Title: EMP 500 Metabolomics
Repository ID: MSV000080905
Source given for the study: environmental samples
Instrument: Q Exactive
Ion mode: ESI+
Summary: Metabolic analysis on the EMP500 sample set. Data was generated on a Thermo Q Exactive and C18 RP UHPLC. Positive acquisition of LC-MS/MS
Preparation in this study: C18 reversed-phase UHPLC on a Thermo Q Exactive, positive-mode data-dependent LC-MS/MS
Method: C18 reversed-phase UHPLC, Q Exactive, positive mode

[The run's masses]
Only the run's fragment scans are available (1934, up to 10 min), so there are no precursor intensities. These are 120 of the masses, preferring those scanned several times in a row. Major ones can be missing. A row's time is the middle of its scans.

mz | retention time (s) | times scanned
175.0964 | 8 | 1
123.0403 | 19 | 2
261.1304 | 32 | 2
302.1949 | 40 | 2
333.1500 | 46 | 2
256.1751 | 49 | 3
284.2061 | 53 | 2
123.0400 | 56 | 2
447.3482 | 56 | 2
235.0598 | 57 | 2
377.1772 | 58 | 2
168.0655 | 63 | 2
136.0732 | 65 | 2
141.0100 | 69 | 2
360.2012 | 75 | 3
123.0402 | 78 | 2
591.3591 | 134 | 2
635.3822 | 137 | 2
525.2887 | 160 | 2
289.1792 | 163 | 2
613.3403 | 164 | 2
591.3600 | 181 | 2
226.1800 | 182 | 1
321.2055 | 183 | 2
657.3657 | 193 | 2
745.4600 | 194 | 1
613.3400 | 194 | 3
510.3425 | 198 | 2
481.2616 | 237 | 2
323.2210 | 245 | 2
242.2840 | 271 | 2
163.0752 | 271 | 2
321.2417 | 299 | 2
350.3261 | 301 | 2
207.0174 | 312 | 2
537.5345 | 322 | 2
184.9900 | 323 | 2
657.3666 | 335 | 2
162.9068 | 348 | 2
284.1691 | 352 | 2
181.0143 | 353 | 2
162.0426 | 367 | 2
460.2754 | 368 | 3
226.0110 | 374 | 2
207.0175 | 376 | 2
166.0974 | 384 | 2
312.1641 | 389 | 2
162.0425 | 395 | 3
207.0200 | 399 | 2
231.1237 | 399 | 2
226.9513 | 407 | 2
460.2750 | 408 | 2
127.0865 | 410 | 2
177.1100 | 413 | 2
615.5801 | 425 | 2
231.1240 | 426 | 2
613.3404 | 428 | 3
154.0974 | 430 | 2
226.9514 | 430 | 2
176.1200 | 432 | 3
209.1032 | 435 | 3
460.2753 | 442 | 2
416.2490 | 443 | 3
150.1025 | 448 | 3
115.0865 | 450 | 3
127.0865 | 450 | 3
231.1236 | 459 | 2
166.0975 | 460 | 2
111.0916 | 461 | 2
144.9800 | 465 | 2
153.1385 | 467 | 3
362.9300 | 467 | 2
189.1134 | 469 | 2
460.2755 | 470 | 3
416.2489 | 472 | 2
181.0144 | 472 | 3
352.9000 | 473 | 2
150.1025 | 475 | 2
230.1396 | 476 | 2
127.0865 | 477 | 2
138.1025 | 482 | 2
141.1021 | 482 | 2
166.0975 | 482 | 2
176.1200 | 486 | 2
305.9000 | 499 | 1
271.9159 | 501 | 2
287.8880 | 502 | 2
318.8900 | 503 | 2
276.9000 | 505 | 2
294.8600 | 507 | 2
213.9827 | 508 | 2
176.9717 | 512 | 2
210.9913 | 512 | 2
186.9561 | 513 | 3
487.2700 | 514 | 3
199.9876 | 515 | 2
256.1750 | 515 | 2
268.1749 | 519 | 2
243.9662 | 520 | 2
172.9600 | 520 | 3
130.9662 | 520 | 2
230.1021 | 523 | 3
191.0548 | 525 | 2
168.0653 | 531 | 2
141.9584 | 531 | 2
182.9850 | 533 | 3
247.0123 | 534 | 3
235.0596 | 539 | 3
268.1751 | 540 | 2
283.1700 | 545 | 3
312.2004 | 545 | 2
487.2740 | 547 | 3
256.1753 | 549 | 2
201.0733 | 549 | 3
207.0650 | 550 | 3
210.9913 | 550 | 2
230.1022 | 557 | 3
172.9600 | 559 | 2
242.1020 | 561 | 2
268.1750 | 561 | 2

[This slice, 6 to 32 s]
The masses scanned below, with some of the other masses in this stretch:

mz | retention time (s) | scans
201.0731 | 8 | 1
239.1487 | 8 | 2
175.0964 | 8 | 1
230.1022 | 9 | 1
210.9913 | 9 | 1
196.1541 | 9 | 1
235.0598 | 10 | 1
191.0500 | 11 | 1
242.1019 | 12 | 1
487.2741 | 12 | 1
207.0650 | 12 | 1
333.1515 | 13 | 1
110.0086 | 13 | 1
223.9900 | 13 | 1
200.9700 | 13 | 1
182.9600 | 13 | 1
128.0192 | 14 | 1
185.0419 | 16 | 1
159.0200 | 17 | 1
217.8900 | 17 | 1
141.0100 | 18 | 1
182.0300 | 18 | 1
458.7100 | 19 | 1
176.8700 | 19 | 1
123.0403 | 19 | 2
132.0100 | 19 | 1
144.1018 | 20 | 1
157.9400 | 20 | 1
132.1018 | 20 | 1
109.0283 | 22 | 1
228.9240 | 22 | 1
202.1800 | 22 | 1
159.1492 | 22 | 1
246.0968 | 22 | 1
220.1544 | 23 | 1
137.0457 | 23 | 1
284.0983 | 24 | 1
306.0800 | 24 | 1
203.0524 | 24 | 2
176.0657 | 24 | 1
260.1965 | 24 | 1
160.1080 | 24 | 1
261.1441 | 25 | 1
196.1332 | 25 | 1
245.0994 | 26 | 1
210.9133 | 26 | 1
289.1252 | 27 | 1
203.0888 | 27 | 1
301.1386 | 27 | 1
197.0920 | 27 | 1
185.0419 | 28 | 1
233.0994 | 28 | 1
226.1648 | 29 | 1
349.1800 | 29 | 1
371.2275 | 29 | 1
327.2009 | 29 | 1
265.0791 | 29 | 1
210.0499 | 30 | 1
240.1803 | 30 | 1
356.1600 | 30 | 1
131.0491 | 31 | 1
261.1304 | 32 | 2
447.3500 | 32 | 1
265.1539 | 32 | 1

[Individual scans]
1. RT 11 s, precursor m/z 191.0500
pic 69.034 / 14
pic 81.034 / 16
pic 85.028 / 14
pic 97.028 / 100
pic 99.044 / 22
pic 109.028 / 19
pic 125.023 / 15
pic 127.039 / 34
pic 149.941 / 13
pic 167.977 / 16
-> By mass alone: 127.039 C6H7O3+, 99.044 C5H7O2+, 97.028 C5H5O2+, 85.028 C4H5O2+, 81.034 C5H5O+, 69.034 C4H5O+.

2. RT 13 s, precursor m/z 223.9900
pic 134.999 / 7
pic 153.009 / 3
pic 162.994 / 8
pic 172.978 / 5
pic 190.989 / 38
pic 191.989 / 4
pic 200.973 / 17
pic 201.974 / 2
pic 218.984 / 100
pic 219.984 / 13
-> Likely metal adduct ion.

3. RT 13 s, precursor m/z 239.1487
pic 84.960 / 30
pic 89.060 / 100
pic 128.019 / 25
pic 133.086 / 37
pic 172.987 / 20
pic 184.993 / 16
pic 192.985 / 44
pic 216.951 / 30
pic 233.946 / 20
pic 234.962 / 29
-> [M+H]+ of C10H22O6; a weak lead is pentaethylene glycol, OCCOCCOCCOCCOCCO or something close to it. Some main peaks are unassigned, so the spectrum may be mixed.

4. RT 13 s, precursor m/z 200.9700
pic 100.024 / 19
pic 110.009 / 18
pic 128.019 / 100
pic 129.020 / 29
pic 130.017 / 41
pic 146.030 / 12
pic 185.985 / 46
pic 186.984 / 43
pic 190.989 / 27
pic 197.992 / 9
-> Likely inorganic or metal-containing ion. A better scan would help confirm this.

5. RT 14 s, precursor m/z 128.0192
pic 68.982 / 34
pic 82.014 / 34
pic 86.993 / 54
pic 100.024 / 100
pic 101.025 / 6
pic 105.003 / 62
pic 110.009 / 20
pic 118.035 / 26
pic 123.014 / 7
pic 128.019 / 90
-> Probably not a sample metabolite as such: magnesium adduct ion, MgC3H6NO3+.

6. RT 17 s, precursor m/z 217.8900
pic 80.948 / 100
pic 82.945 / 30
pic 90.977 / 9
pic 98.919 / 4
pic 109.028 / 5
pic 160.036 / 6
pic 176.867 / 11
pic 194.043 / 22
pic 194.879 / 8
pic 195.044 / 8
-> Likely inorganic or metal-containing ion.

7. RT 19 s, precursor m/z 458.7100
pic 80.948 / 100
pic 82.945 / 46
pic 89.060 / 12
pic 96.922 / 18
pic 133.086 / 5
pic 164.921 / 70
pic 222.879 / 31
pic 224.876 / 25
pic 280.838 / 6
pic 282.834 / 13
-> Likely inorganic or metal-containing ion.

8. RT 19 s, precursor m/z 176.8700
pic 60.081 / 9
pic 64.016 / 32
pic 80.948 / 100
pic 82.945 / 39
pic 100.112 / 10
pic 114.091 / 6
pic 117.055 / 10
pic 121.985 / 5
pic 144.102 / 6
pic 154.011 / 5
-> Likely inorganic or metal-containing ion. A better scan would help confirm this.

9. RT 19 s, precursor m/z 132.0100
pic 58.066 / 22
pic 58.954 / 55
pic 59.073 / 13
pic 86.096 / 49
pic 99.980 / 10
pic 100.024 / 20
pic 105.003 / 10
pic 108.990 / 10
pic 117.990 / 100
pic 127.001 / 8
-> Unknown.

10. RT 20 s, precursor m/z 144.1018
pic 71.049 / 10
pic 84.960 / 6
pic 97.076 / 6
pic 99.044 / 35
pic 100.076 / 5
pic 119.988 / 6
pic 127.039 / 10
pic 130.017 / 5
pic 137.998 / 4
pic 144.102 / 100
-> Tentative composition C7H14NO2+.
Assigned peaks:
- 144.102 C7H14NO2+ (precursor)
- 100.076 C5H10NO+ (C2H4O lost)
- 99.044 C5H7O2+ (C2H7N lost)
- 71.049 C4H7O+ (C3H7NO lost)

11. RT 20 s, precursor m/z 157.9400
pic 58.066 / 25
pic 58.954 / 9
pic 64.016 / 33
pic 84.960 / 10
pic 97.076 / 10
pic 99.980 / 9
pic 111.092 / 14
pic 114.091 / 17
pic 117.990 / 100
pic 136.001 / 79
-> Unassigned.

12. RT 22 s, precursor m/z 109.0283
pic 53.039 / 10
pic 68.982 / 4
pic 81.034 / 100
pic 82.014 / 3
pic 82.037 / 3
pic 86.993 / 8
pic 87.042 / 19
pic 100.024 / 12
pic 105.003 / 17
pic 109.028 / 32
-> [M+H]+ of C6H4O2; best candidate, uncertain: 1,4-benzoquinone, O=C1C=CC(=O)C=C1.
Assigned peaks:
- 109.028 C6H5O2+ (precursor)
- 81.034 C5H5O+ (CO lost)
- 53.039 C4H5+ (C2O2 lost)
Possible structures (probability):
- 1,4-benzoquinone, O=C1C=CC(=O)C=C1 as [M+H]+: 0.51
- 1,2-Benzoquinone, O=C1C=CC=CC1=O as [M+H]+: 0.20
- Pyrogallol, Oc1cccc(O)c1O as [M+H-H2O]+: 0.04
- 5-Hydroxymethyl-2-furancarboxaldehyde, O=Cc1ccc(CO)o1 as [M+H-H2O]+: 0.03
- not listed: 0.22

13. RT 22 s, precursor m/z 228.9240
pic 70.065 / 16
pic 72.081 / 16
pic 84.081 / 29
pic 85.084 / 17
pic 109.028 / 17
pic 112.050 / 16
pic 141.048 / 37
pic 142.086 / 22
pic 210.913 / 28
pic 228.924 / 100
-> Precursor loses H2O to 210.913.

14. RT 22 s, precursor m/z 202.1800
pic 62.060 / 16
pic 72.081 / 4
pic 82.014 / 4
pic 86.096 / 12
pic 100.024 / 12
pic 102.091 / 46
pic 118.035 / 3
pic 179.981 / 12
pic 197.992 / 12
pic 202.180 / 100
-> [M+H]+ of C11H23NO2; best candidate, uncertain: 4-Hydroxy-1-(2-hydroxyethyl)-2,2,6,6-tetramethylpiperidine, CC1(C)CC(O)CC(C)(C)N1CCO.
Assigned peaks:
- 202.180 C11H24NO2+ (precursor)
- 102.091 C5H12NO+
- 86.096 C5H12N+
- 72.081 C4H10N+
- 62.060 C2H8NO+
Possible structures for C11H23NO2 [M+H]+ (probability):
- 4-Hydroxy-1-(2-hydroxyethyl)-2,2,6,6-tetramethylpiperidine, CC1(C)CC(O)CC(C)(C)N1CCO: 0.60
- not listed: 0.40

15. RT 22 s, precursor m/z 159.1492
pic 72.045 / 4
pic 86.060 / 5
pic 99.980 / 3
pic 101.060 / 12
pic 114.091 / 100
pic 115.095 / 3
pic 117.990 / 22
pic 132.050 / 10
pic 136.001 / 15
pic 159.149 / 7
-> Likely formula C8H18N2O ([M+H]+, ion C8H19N2O+).
Assigned peaks:
- 159.149 C8H19N2O+ (precursor)
- 114.091 C6H12NO+ (C2H7N lost)
- 86.060 C4H8NO+ (C4H11N lost)
- 72.045 C3H6NO+ (C5H13N lost)

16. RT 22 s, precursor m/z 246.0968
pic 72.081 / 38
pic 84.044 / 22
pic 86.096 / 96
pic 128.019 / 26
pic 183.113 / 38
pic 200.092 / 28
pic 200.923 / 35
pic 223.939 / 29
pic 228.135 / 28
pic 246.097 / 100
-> Tentative composition C10H16NO6+.

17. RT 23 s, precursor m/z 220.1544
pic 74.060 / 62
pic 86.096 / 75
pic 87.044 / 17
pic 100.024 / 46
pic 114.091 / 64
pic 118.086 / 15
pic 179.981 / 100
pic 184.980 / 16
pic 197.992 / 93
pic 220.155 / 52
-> Tentative composition C10H22NO4+. A better scan would help confirm this.

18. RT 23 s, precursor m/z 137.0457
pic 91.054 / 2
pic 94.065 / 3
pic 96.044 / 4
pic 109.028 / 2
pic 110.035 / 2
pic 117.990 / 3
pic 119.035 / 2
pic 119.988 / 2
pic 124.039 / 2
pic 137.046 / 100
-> Likely formula C5H4N4O ([M+H]+, ion C5H5N4O+).

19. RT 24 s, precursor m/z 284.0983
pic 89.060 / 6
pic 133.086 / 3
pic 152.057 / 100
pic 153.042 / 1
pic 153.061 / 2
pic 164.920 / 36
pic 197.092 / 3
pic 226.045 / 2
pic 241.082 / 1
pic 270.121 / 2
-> Composition C10H14N5O5+; not identified further. A better scan would help confirm this.
Assigned peaks:
- 152.057 C5H6N5O+
- 89.060 C4H9O2+

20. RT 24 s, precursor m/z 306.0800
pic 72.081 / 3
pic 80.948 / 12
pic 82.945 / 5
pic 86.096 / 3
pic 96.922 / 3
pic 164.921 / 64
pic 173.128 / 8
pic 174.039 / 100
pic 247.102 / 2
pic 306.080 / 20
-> [M+Na]+ of C10H13N5O5; a weak lead is Guanosine, Nc1nc2c(ncn2C2OC(CO)C(O)C2O)c(=O)[nH]1 or something close to it. A better scan would help confirm this.
Assigned peaks:
- 306.080 C10H13N5NaO5+ (precursor)
- 174.039 C5H5N5NaO+
Possible structures for C10H13N5O5 [M+Na]+ (probability):
- Guanosine, Nc1nc2c(ncn2C2OC(CO)C(O)C2O)c(=O)[nH]1: 0.31
- not listed: 0.69

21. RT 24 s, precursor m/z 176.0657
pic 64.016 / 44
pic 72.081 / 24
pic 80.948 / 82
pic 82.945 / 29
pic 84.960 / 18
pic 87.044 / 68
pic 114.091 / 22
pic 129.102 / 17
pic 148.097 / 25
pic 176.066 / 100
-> Tentative composition C5H10N3O4+. Possibly formed in the source.

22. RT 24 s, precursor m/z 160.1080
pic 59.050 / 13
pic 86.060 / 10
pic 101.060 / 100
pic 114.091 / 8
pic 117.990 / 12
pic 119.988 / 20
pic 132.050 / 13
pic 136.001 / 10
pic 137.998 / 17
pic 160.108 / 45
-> [M+H]+ of C6H13N3O2; a weak lead is Guanidinobutyric acid methyl ester, COC(=O)CCCNC(=N)N or something close to it. Likely class: Carboxylic acids and derivatives.
Assigned peaks:
- 160.108 C6H14N3O2+ (precursor)
- 101.060 C5H9O2+ (CH5N3 lost)
- 86.060 C4H8NO+ (C2H6N2O lost)
- 59.050 C3H7O+
Possible structures for C6H13N3O2 [M+H]+ (probability):
- Guanidinobutyric acid methyl ester, COC(=O)CCCNC(=N)N: 0.33
- not listed: 0.67

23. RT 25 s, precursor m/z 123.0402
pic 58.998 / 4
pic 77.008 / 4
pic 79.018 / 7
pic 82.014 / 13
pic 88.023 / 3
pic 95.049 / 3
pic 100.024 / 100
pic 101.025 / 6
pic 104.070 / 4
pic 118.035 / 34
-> Probably not a sample metabolite as such: magnesium adduct ion, MgC4H7N2O+.

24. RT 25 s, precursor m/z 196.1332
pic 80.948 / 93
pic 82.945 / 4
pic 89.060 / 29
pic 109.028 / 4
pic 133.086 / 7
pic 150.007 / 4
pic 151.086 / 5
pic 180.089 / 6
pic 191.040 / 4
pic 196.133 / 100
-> Tentative composition C11H18NO2+.

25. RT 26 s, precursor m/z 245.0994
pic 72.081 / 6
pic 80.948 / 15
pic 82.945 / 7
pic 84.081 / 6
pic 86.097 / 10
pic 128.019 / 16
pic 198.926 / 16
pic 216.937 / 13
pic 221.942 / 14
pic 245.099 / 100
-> By mass alone: 86.097 C5H12N+, 84.081 C5H10N+, 72.081 C4H10N+.

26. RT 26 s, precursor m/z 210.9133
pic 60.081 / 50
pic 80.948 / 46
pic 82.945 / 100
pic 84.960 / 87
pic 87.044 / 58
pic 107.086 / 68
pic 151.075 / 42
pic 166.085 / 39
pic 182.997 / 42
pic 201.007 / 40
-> Unassigned.

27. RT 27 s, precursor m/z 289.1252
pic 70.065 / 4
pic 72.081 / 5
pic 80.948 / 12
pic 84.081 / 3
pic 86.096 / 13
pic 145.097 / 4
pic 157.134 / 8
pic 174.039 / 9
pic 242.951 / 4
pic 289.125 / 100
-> By mass alone: 145.097 C6H13N2O2+, 86.096 C5H12N+, 84.081 C5H10N+, 72.081 C4H10N+, 70.065 C4H8N+.

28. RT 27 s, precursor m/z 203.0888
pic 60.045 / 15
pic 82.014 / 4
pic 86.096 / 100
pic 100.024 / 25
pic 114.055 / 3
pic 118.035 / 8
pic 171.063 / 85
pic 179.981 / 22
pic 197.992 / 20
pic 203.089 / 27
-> Precursor loses CH4O to 171.063. By mass alone: 60.045 C2H6NO+.

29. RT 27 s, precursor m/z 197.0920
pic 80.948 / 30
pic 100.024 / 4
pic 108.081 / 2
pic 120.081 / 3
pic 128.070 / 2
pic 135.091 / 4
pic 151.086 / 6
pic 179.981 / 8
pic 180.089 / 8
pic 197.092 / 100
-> Tentative composition C9H13N2O3+.

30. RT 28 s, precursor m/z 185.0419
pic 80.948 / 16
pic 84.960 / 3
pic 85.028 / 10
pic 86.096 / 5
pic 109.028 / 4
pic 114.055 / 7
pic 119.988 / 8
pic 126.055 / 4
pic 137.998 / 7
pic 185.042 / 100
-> By mass alone: 85.028 C4H5O2+.

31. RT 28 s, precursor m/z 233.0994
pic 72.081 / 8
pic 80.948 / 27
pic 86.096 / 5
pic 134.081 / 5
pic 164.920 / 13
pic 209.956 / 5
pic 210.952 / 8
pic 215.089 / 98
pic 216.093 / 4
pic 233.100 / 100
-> Tentative composition C8H18NaO6+.
Assigned peaks:
- 233.100 C8H18NaO6+ (precursor)
- 215.089 C8H16NaO5+ (H2O lost)

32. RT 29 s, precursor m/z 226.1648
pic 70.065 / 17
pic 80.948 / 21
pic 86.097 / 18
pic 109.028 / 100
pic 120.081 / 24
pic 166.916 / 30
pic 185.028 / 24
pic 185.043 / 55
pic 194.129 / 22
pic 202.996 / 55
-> Composition C9H24NO5+; not identified further. A better scan would help confirm this.

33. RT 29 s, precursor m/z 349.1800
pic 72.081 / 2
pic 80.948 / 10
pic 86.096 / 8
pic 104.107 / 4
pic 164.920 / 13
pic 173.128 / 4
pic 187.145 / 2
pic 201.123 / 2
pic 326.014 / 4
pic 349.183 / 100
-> By mass alone: 173.128 C8H17N2O2+, 104.107 C5H14NO+, 86.096 C5H12N+, 72.081 C4H10N+.

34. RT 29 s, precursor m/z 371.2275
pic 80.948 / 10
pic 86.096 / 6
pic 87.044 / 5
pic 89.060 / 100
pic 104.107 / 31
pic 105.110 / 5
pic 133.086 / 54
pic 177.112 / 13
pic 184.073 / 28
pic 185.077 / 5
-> Likely Octaethylene glycol, OCCOCCOCCOCCOCCOCCOCCOCCO (C16H34O9, [M+H]+). A better scan would help confirm this.
Assigned peaks:
- 177.112 C8H17O4+ (*CCOCCOCCOCCO)
- 89.060 C4H9O2+ (*CCOCCO)
- 87.044 C4H7O2+
Possible structures for C16H34O9 [M+H]+ (probability):
- Octaethylene glycol, OCCOCCOCCOCCOCCOCCOCCOCCO: 0.82
- not listed: 0.18

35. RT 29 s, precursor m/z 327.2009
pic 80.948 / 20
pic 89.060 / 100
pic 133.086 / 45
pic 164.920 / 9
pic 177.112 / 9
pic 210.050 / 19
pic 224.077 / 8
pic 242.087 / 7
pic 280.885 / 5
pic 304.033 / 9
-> Best structure, with high confidence: heptaethylene glycol, OCCOCCOCCOCCOCCOCCOCCO (C14H30O8, [M+H]+). Likely class: Organooxygen compounds. A better scan would help confirm this.
Assigned peaks:
- 177.112 C8H17O4+ (*CCOCCOCCOCCO)
- 89.060 C4H9O2+ (*CCOCCO)
Possible structures for C14H30O8 [M+H]+ (probability):
- heptaethylene glycol, OCCOCCOCCOCCOCCOCCOCCO: 0.92
- not listed: 0.08

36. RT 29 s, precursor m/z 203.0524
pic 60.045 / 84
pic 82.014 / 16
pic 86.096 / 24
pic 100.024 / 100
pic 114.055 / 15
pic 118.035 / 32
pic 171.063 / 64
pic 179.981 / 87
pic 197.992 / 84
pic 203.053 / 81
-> By mass alone: 60.045 C2H6NO+.

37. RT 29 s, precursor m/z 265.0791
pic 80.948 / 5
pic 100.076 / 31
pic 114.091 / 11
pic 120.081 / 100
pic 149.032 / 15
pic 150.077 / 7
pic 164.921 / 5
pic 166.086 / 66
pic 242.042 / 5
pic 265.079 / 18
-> Likely Thymidine, Cc1cn(C2CC(O)C(CO)O2)c(=O)[nH]c1=O (C10H14N2O5, [M+Na]+). Likely class: Pyrimidine nucleosides.
Assigned peaks:
- 265.079 C10H14N2NaO5+ (precursor)
- 166.086 C9H12NO2+ (CH2NNaO3 lost)
- 149.032 C5H6N2NaO2+
- 120.081 C8H10N+
- 114.091 C6H12NO+
- 100.076 C5H10NO+
Possible structures for C10H14N2O5 [M+Na]+ (probability):
- Thymidine, Cc1cn(C2CC(O)C(CO)O2)c(=O)[nH]c1=O: 0.79
- not listed: 0.21

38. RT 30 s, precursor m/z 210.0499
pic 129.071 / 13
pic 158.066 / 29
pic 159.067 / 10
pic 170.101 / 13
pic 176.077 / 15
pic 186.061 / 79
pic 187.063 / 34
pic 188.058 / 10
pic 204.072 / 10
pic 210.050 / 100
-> Unknown.

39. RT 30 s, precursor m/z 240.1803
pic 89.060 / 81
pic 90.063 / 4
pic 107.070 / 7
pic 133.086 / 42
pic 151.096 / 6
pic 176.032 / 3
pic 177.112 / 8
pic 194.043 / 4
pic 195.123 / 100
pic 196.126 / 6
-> Likely 3,6,9,12-Tetraoxatetradecan-1-ol, CCOCCOCCOCCOCCO (C10H22O5, [M+NH4]+). Likely class: Organooxygen compounds.
Assigned peaks:
- 195.123 C8H19O5+ (C2H7N lost)
- 177.112 C8H17O4+
- 151.096 C6H15O4+ (*OCCOCCOCCO)
- 107.070 C4H11O3+ (*OCCOCCO)
- 89.060 C4H9O2+
Possible structures for C10H22O5 [M+NH4]+ (probability):
- 3,6,9,12-Tetraoxatetradecan-1-ol, CCOCCOCCOCCOCCO: 0.73
- not listed: 0.27

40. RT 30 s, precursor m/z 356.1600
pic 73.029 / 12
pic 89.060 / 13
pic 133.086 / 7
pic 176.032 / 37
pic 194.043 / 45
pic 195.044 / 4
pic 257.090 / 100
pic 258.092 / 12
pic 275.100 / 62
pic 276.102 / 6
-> By mass alone: 89.060 C4H9O2+, 73.029 C3H5O2+.

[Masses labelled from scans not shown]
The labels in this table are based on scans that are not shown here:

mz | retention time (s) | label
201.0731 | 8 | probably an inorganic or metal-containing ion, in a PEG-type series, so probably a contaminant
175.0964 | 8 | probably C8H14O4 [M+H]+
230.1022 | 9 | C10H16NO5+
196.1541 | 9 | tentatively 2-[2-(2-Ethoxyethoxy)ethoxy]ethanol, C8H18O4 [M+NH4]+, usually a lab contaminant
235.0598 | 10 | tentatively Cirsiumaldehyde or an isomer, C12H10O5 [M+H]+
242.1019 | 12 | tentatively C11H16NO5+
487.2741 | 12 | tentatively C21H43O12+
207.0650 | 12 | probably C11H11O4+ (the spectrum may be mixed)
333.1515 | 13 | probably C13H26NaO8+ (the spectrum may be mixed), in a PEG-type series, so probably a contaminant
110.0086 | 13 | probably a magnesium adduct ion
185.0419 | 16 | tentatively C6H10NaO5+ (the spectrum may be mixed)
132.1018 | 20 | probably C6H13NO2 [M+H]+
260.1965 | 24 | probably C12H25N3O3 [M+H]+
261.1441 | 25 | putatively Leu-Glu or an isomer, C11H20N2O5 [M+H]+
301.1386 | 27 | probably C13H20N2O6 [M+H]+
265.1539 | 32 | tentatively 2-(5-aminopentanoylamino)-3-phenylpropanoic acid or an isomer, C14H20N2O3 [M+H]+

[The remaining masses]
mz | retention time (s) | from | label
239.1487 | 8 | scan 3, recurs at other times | tentatively pentaethylene glycol or an isomer, C10H22O6 [M+H]+ (the spectrum may be mixed), usually a lab contaminant (perhaps background, or a peak's tail)
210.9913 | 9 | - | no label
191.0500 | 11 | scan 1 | no label
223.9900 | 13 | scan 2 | probably a metal adduct ion
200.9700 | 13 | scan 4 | probably an inorganic or metal-containing ion
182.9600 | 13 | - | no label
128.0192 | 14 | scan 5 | probably a magnesium adduct ion
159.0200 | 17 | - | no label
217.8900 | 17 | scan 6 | probably an inorganic or metal-containing ion
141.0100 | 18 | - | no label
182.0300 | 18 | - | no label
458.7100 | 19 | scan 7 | probably an inorganic or metal-containing ion
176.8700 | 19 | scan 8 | probably an inorganic or metal-containing ion
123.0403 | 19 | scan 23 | probably a magnesium adduct ion
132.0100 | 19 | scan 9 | no label
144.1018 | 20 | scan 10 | tentatively C7H14NO2+
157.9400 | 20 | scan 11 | no label
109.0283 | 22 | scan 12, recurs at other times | tentatively 1,4-benzoquinone, C6H4O2 [M+H]+ (perhaps background, or a peak's tail)
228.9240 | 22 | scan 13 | no label
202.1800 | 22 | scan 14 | tentatively 4-Hydroxy-1-(2-hydroxyethyl)-2,2,6,6-tetramethylpiperidine, C11H23NO2 [M+H]+, usually a lab contaminant
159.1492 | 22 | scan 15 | probably C8H18N2O [M+H]+
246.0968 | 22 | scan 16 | tentatively C10H16NO6+
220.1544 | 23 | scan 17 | tentatively C10H22NO4+
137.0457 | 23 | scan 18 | probably C5H4N4O [M+H]+
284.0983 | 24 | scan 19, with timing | probably [M+H]+ of the molecule that gives 306.0800 (tentatively Guanosine or an isomer)
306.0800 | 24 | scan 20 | tentatively Guanosine or an isomer, C10H13N5O5 [M+Na]+
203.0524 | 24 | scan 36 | no label
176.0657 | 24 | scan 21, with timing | tentatively C5H10N3O4+, though it may just be [M+2Na-H]+ of the molecule that gives 132.1018 (C6H13NO2)
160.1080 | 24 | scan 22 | tentatively Guanidinobutyric acid methyl ester or an isomer, C6H13N3O2 [M+H]+
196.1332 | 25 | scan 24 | tentatively C11H18NO2+
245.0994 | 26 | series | likely an ethoxylated polymer, one of a series 44.026 Da apart in neutral mass
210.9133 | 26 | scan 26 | no label
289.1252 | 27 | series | likely an ethoxylated polymer, one of a series 44.026 Da apart in neutral mass
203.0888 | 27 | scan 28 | no label
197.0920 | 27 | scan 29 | tentatively C9H13N2O3+
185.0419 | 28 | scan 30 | no label
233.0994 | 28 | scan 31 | tentatively C8H18NaO6+
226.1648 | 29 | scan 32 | probably C9H24NO5+
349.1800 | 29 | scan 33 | no label
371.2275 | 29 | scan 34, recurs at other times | likely Octaethylene glycol, C16H34O9 [M+H]+, usually a lab contaminant (perhaps background, or a peak's tail)
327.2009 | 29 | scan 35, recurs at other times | likely heptaethylene glycol, C14H30O8 [M+H]+, usually a lab contaminant (perhaps background, or a peak's tail)
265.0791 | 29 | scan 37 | likely Thymidine, C10H14N2O5 [M+Na]+
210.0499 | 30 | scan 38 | no label
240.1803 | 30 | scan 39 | likely 3,6,9,12-Tetraoxatetradecan-1-ol, C10H22O5 [M+NH4]+, usually a lab contaminant
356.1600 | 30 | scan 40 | no label
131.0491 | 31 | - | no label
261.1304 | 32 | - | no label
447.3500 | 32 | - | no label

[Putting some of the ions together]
- At 24 s, 2 masses probably come from one molecule, tentatively Guanosine or an isomer (C10H13N5O5): 306.0800 [M+Na]+ and 284.0983 [M+H]+.